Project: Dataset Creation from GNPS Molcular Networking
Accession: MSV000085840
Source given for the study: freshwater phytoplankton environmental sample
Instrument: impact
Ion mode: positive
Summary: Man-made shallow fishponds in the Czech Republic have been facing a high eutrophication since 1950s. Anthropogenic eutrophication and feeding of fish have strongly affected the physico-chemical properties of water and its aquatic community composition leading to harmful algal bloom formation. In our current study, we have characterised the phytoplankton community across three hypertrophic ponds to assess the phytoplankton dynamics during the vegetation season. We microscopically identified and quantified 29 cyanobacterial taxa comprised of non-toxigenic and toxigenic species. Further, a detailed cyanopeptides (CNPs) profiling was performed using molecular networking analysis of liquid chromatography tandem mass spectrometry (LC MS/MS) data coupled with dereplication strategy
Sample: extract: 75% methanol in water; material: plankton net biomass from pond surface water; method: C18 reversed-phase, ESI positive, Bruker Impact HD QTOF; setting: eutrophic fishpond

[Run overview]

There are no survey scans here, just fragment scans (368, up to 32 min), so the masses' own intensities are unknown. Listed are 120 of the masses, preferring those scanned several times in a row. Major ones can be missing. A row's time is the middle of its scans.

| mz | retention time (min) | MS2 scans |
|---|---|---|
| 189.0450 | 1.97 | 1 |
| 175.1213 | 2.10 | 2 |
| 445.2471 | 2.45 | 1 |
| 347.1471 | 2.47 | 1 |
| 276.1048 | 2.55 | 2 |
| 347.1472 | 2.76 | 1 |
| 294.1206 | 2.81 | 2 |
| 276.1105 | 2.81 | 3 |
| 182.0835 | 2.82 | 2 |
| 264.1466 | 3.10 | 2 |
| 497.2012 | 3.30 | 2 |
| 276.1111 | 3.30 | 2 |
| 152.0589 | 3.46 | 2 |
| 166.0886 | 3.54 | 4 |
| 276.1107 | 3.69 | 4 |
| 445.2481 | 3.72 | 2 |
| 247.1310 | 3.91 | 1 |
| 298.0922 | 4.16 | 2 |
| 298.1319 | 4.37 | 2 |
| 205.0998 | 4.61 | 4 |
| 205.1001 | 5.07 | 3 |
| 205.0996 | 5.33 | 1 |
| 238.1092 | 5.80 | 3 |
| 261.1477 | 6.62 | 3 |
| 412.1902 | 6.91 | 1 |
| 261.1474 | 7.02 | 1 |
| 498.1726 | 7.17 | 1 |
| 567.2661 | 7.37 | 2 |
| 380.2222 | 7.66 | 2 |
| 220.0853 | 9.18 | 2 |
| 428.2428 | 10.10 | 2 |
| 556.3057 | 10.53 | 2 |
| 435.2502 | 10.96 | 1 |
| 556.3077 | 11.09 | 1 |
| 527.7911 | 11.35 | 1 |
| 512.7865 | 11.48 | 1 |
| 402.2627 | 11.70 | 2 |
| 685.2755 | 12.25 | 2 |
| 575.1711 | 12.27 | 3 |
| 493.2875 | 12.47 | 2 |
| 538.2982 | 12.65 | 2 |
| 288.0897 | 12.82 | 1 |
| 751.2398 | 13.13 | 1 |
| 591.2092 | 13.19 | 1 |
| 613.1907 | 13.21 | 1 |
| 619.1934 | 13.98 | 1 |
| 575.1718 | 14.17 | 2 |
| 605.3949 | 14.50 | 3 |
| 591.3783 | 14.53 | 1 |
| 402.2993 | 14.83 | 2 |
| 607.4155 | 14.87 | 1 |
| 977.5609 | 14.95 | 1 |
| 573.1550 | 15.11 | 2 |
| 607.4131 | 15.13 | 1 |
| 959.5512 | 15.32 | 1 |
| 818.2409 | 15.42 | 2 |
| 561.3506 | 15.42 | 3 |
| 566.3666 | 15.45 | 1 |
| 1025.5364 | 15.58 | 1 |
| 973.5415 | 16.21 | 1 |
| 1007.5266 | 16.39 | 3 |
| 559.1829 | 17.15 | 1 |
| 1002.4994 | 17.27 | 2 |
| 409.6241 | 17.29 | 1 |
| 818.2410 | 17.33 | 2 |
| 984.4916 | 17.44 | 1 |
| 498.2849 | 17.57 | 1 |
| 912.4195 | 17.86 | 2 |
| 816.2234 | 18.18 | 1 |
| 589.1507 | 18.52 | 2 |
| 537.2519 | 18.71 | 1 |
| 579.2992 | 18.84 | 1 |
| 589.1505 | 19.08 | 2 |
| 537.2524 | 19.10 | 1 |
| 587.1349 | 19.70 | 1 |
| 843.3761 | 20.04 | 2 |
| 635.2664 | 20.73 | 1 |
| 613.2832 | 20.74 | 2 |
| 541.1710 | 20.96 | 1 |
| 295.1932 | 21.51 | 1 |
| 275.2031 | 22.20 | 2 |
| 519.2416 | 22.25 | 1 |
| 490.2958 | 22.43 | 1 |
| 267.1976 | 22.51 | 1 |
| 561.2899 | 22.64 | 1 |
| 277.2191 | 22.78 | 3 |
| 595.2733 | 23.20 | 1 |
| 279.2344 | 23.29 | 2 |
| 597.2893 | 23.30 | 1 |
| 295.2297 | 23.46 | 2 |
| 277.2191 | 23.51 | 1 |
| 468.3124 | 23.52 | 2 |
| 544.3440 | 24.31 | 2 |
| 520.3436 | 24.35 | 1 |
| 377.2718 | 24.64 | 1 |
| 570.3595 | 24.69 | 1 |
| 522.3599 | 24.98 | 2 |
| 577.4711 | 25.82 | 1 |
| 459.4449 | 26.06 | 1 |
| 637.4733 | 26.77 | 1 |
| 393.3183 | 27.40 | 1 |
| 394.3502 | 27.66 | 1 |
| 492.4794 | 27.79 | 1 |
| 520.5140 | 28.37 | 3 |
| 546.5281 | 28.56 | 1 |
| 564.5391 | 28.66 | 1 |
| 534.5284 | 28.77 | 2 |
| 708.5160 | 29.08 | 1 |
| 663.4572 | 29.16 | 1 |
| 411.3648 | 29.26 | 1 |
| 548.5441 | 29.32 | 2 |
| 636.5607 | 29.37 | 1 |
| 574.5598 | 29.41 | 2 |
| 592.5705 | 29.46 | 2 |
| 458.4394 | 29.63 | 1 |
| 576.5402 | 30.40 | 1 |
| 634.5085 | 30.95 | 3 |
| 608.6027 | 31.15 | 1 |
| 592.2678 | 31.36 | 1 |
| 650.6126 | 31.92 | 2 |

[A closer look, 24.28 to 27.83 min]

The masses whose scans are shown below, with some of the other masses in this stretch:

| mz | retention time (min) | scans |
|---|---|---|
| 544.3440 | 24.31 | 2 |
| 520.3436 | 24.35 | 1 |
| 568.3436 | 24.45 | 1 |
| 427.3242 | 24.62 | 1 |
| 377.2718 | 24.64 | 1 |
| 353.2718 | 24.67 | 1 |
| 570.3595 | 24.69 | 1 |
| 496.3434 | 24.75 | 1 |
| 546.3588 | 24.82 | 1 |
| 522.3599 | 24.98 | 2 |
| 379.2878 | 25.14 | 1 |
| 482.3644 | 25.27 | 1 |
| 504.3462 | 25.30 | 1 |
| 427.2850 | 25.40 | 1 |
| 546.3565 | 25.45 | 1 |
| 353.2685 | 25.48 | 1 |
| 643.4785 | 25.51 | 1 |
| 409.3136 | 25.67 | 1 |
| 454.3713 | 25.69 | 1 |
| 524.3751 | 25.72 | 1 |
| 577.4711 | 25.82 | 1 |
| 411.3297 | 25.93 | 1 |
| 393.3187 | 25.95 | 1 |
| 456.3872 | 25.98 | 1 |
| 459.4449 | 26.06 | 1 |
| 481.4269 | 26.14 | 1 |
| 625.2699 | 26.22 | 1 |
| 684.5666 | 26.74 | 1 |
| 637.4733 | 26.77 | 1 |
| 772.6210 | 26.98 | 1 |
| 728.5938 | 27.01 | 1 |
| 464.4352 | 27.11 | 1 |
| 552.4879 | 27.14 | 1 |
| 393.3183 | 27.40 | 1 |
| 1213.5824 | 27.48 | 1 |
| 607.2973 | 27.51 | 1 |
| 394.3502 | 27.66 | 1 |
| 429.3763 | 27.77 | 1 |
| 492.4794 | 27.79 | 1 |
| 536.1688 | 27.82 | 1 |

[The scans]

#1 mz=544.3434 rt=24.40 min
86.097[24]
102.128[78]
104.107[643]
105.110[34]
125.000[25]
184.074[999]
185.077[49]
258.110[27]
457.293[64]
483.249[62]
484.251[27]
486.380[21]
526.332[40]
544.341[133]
LPC 20:4, C28H50NO7P, [M+H]+; lysophosphatidylcholine by its class-specific fragments.
Peaks:
  102.128 C6H16N+
  104.107 C5H14NO+
  184.074 C5H15NO4P+
  544.341 precursor

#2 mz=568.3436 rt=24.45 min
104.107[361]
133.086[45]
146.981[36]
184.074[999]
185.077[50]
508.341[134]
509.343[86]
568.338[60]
Probably LPC 22:6, C30H50NO7P, as [M+H]+.
Peaks:
  104.107 C5H14NO+
  184.074 C5H15NO4P+
  568.338 precursor

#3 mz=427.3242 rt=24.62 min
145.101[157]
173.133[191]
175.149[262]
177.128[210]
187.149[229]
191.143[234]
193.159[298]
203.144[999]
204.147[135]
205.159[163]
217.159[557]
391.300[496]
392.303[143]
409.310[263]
Ion formula C28H43O3+; adduct and structure open.
Peaks:
  145.101 C11H13+
  173.133 C13H17+
  175.149 C13H19+
  177.128 C12H17O+
  187.149 C14H19+
  191.143 C13H19O+
  193.159 C13H21O+
  203.144 C14H19O+
  205.159 C14H21O+
  217.159 C15H21O+
  391.300 C28H39O+ (2 H2O lost)
  409.310 C28H41O2+ (H2O lost)

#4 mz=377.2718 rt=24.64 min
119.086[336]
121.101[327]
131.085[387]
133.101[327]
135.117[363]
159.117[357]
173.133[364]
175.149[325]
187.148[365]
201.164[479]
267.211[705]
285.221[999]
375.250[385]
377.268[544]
Probably MG 20:5, C23H36O4, as [M+H]+.
Peaks:
  119.086 C9H11+
  121.101 C9H13+
  131.085 C10H11+
  133.101 C10H13+
  135.117 C10H15+
  159.117 C12H15+
  173.133 C13H17+
  175.149 C13H19+
  187.148 C14H19+ (C9H18O4 lost)
  201.164 C15H21+ (C8H16O4 lost)
  267.211 C20H27+
  285.221 C20H29O+ (C3H8O3 lost)
  377.268 precursor

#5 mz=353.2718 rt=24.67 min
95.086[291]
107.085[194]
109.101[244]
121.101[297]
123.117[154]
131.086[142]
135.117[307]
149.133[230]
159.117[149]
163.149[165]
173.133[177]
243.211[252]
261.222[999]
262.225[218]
A weak lead: MG 18:3, C21H36O4, [M+H]+.
Peaks:
  95.086 C7H11+
  107.085 C8H11+
  109.101 C8H13+
  121.101 C9H13+
  123.117 C9H15+
  131.086 C10H11+
  135.117 C10H15+
  149.133 C11H17+
  159.117 C12H15+
  163.149 C12H19+ (C9H18O4 lost)
  173.133 C13H17+
  243.211 C18H27+
  261.222 C18H29O+ (C3H8O3 lost)

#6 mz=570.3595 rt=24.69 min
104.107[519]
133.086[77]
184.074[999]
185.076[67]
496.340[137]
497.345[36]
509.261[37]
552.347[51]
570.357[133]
[M+H]+ of LPC 22:5, C30H52NO7P (rule-based lipid annotation).
Peaks:
  104.107 C5H14NO+
  184.074 C5H15NO4P+
  552.347 C30H51NO6P+ (H2O lost)
  570.357 precursor

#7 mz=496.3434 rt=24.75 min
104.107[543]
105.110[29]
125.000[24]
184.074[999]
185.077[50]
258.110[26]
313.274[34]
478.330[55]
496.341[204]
[M+H]+ of LPC 16:0, C24H50NO7P (rule-based lipid annotation). Branching and the place of the chain on the backbone are not determined.
Peaks:
  104.107 C5H14NO+
  184.074 C5H15NO4P+
  478.330 C24H49NO6P+ (H2O lost)
  496.341 precursor

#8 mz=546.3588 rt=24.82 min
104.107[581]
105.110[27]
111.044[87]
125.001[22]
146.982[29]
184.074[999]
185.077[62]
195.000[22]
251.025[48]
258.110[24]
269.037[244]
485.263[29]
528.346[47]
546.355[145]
Probably LPC 20:3, C28H52NO7P, as [M+H]+.
Peaks:
  104.107 C5H14NO+
  111.044 C6H7O2+
  184.074 C5H15NO4P+
  528.346 C28H51NO6P+ (H2O lost)
  546.355 precursor

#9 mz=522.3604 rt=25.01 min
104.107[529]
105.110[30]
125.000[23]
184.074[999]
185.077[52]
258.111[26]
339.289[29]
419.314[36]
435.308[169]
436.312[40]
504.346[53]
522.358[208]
[M+H]+ of LPC 18:1, C26H52NO7P (rule-based lipid annotation).
Peaks:
  104.107 C5H14NO+
  184.074 C5H15NO4P+
  504.346 C26H51NO6P+ (H2O lost)
  522.358 precursor

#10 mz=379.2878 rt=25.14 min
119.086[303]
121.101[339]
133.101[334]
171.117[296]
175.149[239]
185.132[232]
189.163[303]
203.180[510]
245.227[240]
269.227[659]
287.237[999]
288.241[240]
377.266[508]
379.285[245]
Ion C23H39O4+, likely [M+H]+ of C23H38O4; structure open. Class: Glycerolipids.
Peaks:
  119.086 C9H11+
  121.101 C9H13+
  133.101 C10H13+
  171.117 C13H15+
  175.149 C13H19+
  185.132 C14H17+
  189.163 C14H21+ (C9H18O4 lost)
  203.180 C15H23+ (C8H16O4 lost)
  245.227 C18H29+ (C5H10O4 lost)
  269.227 C20H29+
  287.237 C20H31O+ (C3H8O3 lost)
  379.285 precursor

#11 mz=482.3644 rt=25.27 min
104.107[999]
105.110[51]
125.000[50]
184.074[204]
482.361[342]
Probably LPC O-16:0, C24H52NO6P, as [M+H]+.
Peaks:
  104.107 C5H14NO+
  125.000 C2H6O4P+
  184.074 C5H15NO4P+
  482.361 precursor

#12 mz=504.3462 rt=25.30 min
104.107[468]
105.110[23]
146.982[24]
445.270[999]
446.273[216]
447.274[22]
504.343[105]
Appears at about the same time as scan 11, and the two masses fit one molecule, C24H52NO6P, as [M+H]+ there and [M+Na]+ here. A weak lead: LPC O-16:0, C24H52NO6P, [M+Na]+.
Peaks:
  104.107 C5H14NO+
  445.270 C21H43NaO6P+ (C3H9N lost)
  504.343 precursor

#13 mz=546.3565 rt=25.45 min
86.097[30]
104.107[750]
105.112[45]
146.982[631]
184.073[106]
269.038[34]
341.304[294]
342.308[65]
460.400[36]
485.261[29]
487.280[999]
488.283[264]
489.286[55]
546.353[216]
Lipid LPC 18:0 (C26H54NO7P, [M+Na]+), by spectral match. Branching and the place of the chain on the backbone are not determined. Belongs to lysophosphatidylcholine.
Peaks:
  104.107 C5H14NO+
  146.982 C2H5NaO4P+
  341.304 C21H41O3+
  487.280 C23H45NaO7P+ (C3H9N lost)
  546.353 precursor

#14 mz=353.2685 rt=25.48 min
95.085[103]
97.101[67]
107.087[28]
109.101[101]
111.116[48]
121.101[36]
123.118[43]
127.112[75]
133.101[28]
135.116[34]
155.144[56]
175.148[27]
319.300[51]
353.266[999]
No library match. Candidate ion formulas, none certain: C19H38NaO4+, score 0.10. Small ions: 155.144 C10H19O+, 135.116 C10H15+, 133.101 C10H13+, 127.112 C8H15O+, 123.118 C9H15+, 121.101 C9H13+, 111.116 C8H15+, 109.101 C8H13+, 97.101 C7H13+, 95.085 C7H11+.

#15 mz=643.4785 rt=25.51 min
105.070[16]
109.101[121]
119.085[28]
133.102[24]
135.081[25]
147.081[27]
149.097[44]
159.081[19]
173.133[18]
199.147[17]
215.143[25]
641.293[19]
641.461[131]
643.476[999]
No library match. Formula: undetermined. Small ions: 173.133 C13H17+, 149.097 C10H13O+, 135.081 C9H11O+, 133.102 C10H13+, 119.085 C9H11+, 109.101 C8H13+, 105.070 C8H9+.

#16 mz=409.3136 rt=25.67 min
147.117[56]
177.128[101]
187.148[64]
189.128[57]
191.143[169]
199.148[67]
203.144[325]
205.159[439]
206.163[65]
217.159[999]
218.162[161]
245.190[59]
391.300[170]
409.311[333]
Ion formula probably C28H41O2+.
Peaks:
  147.117 C11H15+
  177.128 C12H17O+
  187.148 C14H19+
  189.128 C13H17O+
  191.143 C13H19O+
  199.148 C15H19+
  203.144 C14H19O+
  205.159 C14H21O+
  217.159 C15H21O+ (C13H20O lost)
  245.190 C17H25O+ (C11H16O lost)
  391.300 C28H39O+ (H2O lost)
  409.311 precursor

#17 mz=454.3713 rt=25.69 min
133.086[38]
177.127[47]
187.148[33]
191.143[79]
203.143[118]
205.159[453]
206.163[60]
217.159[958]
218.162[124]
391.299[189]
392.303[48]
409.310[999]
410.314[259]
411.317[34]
Ion formula probably C30H48NO2+.
Peaks:
  177.127 C12H17O+
  191.143 C13H19O+
  203.143 C14H19O+
  205.159 C14H21O+
  217.159 C15H21O+
  391.299 C28H39O+
  409.310 C28H41O2+ (C2H7N lost)

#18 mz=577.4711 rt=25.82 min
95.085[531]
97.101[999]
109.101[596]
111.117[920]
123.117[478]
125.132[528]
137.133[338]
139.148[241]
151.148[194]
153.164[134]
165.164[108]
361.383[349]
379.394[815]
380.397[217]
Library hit: CC(O)CCCCCCCCCCCCCCCCCCCCCC(O)CCOC1OC(CO)C(O)C(O)C1O; C32H64O8; [M+H]+. Chain, branch and double-bond positions are not determined.
Peaks:
  95.085 C7H11+
  97.101 C7H13+
  109.101 C8H13+
  111.117 C8H15+
  123.117 C9H15+
  125.132 C9H17+
  137.133 C10H17+
  139.148 C10H19+
  151.148 C11H19+
  153.164 C11H21+
  165.164 C12H21+
  379.394 C26H51O+ (C6H14O7 lost)

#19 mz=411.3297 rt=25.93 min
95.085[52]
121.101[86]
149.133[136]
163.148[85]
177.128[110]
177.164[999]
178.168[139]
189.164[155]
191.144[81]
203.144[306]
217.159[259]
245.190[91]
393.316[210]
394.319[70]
Ion formula probably C28H43O2+.
Peaks:
  95.085 C7H11+
  121.101 C9H13+
  149.133 C11H17+
  163.148 C12H19+
  177.128 C12H17O+
  177.164 C13H21+
  189.164 C14H21+
  191.144 C13H19O+
  203.144 C14H19O+
  217.159 C15H21O+ (C13H22O lost)
  245.190 C17H25O+ (C11H18O lost)
  393.316 C28H41O+ (H2O lost)

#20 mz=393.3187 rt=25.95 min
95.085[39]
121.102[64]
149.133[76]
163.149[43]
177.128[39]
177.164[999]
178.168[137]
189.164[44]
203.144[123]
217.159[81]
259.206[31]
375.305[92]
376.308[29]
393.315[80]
Ion formula probably C28H41O+.
Peaks:
  121.102 C9H13+
  149.133 C11H17+
  163.149 C12H19+
  177.164 C13H21+
  189.164 C14H21+
  203.144 C14H19O+ (C14H22 lost)
  217.159 C15H21O+ (C13H20 lost)
  375.305 C28H39+ (H2O lost)
  393.315 precursor

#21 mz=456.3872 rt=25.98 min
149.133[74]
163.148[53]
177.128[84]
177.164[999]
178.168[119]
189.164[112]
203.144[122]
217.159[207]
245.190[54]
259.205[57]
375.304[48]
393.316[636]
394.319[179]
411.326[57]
Ion formula probably C30H50NO2+.
Peaks:
  149.133 C11H17+
  163.148 C12H19+
  177.128 C12H17O+
  177.164 C13H21+
  189.164 C14H21+
  203.144 C14H19O+
  217.159 C15H21O+
  245.190 C17H25O+
  259.205 C18H27O+ (C12H23NO lost)
  375.304 C28H39+
  393.316 C28H41O+
  411.326 C28H43O2+ (C2H7N lost)

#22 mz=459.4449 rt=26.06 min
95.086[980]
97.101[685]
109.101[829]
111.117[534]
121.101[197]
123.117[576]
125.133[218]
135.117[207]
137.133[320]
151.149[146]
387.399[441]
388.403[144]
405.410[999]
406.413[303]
Ion C28H59O4+, likely [M+H]+ of C28H58O4; structure open. Class: Fatty Acyls.
Ranked candidates for C28H58O4 [M+H]+:
  octacosane-1,3,25,27-tetrol, CC(O)CC(O)CCCCCCCCCCCCCCCCCCCCCC(O)CCO 0.44
  OCCCC(O)CCCCCCCCCCCCCCCCCCCCCC(O)CCO (in silico) 0.03
  other 0.53
Peaks:
  95.086 C7H11+
  97.101 C7H13+
  109.101 C8H13+
  111.117 C8H15+
  121.101 C9H13+
  123.117 C9H15+
  125.133 C9H17+
  135.117 C10H15+
  137.133 C10H17+
  151.149 C11H19+
  387.399 C28H51+
  405.410 C28H53O+ (3 H2O lost)

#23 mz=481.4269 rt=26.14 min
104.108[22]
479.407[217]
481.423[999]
Comes out with scan 22, and together they fit one molecule, C28H58O4, as [M+H]+ there and [M+Na]+ here. That would make the ion C28H58NaO4+.

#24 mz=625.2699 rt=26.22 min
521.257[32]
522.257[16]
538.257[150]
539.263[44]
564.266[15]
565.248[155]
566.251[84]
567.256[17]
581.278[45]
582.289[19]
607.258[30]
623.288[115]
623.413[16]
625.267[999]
Ion formula probably C35H37N4O7+.
Peaks:
  521.257 C32H33N4O3+ (C3H4O4 lost)
  565.248 C33H33N4O5+ (C2H4O2 lost)
  581.278 C34H37N4O5+ (CO2 lost)
  607.258 C35H35N4O6+ (H2O lost)
  625.267 precursor

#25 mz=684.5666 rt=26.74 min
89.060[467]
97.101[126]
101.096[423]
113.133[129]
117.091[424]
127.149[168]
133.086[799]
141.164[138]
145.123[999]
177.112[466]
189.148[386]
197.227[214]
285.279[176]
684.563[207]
Ion formula probably C36H78NO10+. This spectrum alone may not be enough to confirm it.
Ranked candidates for C36H74O10 [M+NH4]+:
  CCCCCCCCCCCCCCCCCCOCCOCCOCCOCCOCCOCCOCCOCCOCCO 0.19
  other 0.81
Peaks:
  97.101 C7H13+
  101.096 C6H13O+
  113.133 C8H17+
  117.091 C6H13O2+
  127.149 C9H19+
  141.164 C10H21+
  145.123 C8H17O2+
  189.148 C10H21O3+
  197.227 C14H29+
  285.279 C18H37O2+
  684.563 precursor

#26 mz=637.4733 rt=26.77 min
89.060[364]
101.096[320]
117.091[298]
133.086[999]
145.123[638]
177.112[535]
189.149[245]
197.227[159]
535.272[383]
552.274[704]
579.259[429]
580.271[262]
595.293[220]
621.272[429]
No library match. Formula: undetermined. Small ions: 145.123 C8H17O2+, 133.086 C6H13O3+, 117.091 C6H13O2+, 89.060 C4H9O2+. Commonly read as 133.086 (polyethylene glycol unit), 89.060 (polyethylene glycol unit), though other structures fit.

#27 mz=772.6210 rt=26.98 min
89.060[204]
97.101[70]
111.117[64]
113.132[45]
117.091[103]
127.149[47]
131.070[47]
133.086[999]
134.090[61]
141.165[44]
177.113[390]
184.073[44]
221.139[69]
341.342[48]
Ion C40H86NO12+, likely [M+NH4]+ of C40H82O12; structure open.
Ranked candidates for C40H82O12 [M+NH4]+:
  CCCCCCCCCCCCCCCCCCOCCOCCOCCOCCOCCOCCOCCOCCOCCOCCOCCO 0.45
  other 0.55
Peaks:
  89.060 C4H9O2+
  97.101 C7H13+
  111.117 C8H15+
  113.132 C8H17+
  117.091 C6H13O2+
  127.149 C9H19+
  131.070 C6H11O3+
  133.086 C6H13O3+
  141.165 C10H21+
  177.113 C8H17O4+
  221.139 C10H21O5+
  341.342 C22H45O2+

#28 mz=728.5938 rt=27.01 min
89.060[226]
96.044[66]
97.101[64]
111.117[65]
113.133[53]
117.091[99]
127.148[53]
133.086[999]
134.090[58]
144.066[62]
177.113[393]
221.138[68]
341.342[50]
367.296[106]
Tentatively CCCCCCCCCCCCCCCCCCOCCOCCOCCOCCOCCOCCOCCOCCOCCOCCO or a related isomer (C38H78O11, [M+NH4]+). Class: Organooxygen compounds.
Peaks:
  97.101 C7H13+
  111.117 C8H15+
  113.133 C8H17+
  117.091 C6H13O2+
  127.148 C9H19+
  341.342 C22H45O2+

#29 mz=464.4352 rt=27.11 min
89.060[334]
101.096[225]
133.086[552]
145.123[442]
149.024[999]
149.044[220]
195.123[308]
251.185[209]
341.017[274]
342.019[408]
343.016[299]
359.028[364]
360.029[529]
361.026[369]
Ion C26H58NO5+, likely [M+NH4]+ of C26H54O5; structure open.

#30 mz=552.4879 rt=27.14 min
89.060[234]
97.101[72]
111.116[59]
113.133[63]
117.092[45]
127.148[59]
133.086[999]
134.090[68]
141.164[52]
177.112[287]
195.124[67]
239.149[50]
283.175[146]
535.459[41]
Tentatively CCCCCCCCCCCCCCCCCCOCCOCCOCCOCCOCCOCCO or a related isomer (C30H62O7, [M+NH4]+). Class: Organooxygen compounds.
Peaks:
  97.101 C7H13+
  111.116 C8H15+
  113.133 C8H17+
  117.092 C6H13O2+
  127.148 C9H19+
  141.164 C10H21+
  239.149 C10H23O6+
  283.175 C12H27O7+
  535.459 C30H63O7+ (NH3 lost)

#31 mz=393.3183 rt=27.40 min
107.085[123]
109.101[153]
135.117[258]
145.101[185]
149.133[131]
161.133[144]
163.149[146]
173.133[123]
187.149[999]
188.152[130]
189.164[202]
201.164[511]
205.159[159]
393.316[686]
Ion formula C28H41O+; adduct and structure open.
Peaks:
  107.085 C8H11+
  109.101 C8H13+
  135.117 C10H15+
  145.101 C11H13+
  149.133 C11H17+
  161.133 C12H17+
  163.149 C12H19+
  173.133 C13H17+
  187.149 C14H19+
  189.164 C14H21+
  201.164 C15H21+ (C13H20O lost)
  205.159 C14H21O+ (C14H20 lost)
  393.316 precursor

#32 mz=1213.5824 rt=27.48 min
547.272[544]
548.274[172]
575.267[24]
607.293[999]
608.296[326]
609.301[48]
Ion formula probably C72H77N8O10+. Much of the strong signal is not assigned to this ion.

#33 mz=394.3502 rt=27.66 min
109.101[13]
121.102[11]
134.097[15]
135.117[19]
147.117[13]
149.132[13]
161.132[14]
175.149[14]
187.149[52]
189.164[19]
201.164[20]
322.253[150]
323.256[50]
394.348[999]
[M+H]+ of C28H43N; best candidate, uncertain: DODPA, CC(C)(C)CC(C)(C)c1ccc(Nc2ccc(C(C)(C)CC(C)(C)C)cc2)cc1.
Ranked candidates for C28H43N [M+H]+:
  DODPA, CC(C)(C)CC(C)(C)c1ccc(Nc2ccc(C(C)(C)CC(C)(C)C)cc2)cc1 0.67
  other 0.33
Peaks:
  109.101 C8H13+
  121.102 C9H13+
  134.097 C9H12N+
  135.117 C10H15+
  147.117 C11H15+
  149.132 C11H17+
  161.132 C12H17+
  175.149 C13H19+
  187.149 C14H19+
  189.164 C14H21+
  201.164 C15H21+ (C13H23N lost)
  322.253 C23H32N+ (C5H12 lost)
  394.348 precursor

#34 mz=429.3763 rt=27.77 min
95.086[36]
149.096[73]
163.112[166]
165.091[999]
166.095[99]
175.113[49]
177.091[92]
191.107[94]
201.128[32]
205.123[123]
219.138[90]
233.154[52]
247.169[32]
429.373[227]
Ion C29H49O2+, likely [M+H]+ of C29H48O2; structure open.
Peaks:
  149.096 C10H13O+
  163.112 C11H15O+
  165.091 C10H13O2+
  175.113 C12H15O+
  177.091 C11H13O2+
  191.107 C12H15O2+
  205.123 C13H17O2+
  219.138 C14H19O2+
  233.154 C15H21O2+ (C14H28 lost)
  429.373 precursor

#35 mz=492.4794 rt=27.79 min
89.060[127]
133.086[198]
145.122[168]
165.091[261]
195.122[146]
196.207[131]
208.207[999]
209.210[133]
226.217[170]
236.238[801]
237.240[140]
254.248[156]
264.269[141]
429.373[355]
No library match. Formula: undetermined. Small ions: 145.122 C8H17O2+, 133.086 C6H13O3+, 89.060 C4H9O2+. Commonly read as 133.086 (polyethylene glycol unit), though other structures fit.

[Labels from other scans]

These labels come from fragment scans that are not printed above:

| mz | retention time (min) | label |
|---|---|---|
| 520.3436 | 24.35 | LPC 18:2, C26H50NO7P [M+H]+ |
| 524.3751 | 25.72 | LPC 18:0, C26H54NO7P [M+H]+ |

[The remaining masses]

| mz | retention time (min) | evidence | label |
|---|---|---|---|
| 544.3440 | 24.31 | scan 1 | LPC 20:4, C28H50NO7P [M+H]+ |
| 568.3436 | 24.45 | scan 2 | likely LPC 22:6, C30H50NO7P [M+H]+ |
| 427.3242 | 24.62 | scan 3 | C28H43O3+ |
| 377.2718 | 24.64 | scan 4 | likely MG 20:5, C23H36O4 [M+H]+ |
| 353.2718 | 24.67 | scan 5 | tentatively MG 18:3, C21H36O4 [M+H]+ |
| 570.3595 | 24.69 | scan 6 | LPC 22:5, C30H52NO7P [M+H]+ |
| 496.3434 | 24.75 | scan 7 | LPC 16:0, C24H50NO7P [M+H]+ |
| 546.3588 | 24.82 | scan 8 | likely LPC 20:3, C28H52NO7P [M+H]+ |
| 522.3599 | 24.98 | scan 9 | LPC 18:1, C26H52NO7P [M+H]+ |
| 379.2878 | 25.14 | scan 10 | probably C23H38O4 [M+H]+ |
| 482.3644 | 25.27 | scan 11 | likely LPC O-16:0, C24H52NO6P [M+H]+ |
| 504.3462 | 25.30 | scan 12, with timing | probably [M+Na]+ of the molecule that gives 482.3644 (likely LPC O-16:0) |
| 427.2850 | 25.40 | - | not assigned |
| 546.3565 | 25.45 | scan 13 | putatively LPC 18:0, C26H54NO7P [M+Na]+ |
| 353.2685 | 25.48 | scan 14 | not assigned |
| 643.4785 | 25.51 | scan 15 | not assigned |
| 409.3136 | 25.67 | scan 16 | tentatively C28H41O2+ |
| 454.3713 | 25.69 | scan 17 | tentatively C30H48NO2+ |
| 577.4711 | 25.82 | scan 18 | putatively CC(O)CCCCCCCCCCCCCCCCCCCCCC(O)CCOC1OC(CO)C(O)C(O)C1O or an isomer, C32H64O8 [M+H]+ |
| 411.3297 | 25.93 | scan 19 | tentatively C28H43O2+ |
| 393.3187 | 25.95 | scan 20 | tentatively C28H41O+ |
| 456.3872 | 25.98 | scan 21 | tentatively C30H50NO2+ |
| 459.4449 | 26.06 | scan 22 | probably C28H58O4 [M+H]+ |
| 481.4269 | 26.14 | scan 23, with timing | probably [M+Na]+ of the molecule that gives 459.4449 (C28H58O4) |
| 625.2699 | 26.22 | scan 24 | tentatively C35H37N4O7+ |
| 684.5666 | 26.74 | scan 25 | tentatively C36H78NO10+ |
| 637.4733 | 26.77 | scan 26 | not assigned |
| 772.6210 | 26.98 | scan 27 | probably C40H82O12 [M+NH4]+ |
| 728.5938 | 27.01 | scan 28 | tentatively CCCCCCCCCCCCCCCCCCOCCOCCOCCOCCOCCOCCOCCOCCOCCOCCO or an isomer, C38H78O11 [M+NH4]+, usually a lab contaminant |
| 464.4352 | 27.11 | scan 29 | probably C26H54O5 [M+NH4]+ |
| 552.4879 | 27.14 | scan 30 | tentatively CCCCCCCCCCCCCCCCCCOCCOCCOCCOCCOCCOCCO or an isomer, C30H62O7 [M+NH4]+, usually a lab contaminant |
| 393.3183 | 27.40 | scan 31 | C28H41O+ |
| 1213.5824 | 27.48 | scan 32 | tentatively C72H77N8O10+ (the spectrum may be mixed) |
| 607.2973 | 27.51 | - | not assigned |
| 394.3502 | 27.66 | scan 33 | tentatively DODPA, C28H43N [M+H]+, usually a lab contaminant |
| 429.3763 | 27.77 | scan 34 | probably C29H48O2 [M+H]+ |
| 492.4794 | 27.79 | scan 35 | not assigned |
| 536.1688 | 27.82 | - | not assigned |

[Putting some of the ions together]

- At 25.27 min, 2 masses probably come from one molecule, likely LPC O-16:0 (C24H52NO6P): 482.3644 [M+H]+ and 504.3462 [M+Na]+.
- At 26.06 min, 2 masses probably come from one molecule, C28H58O4: 459.4449 [M+H]+ and 481.4269 [M+Na]+.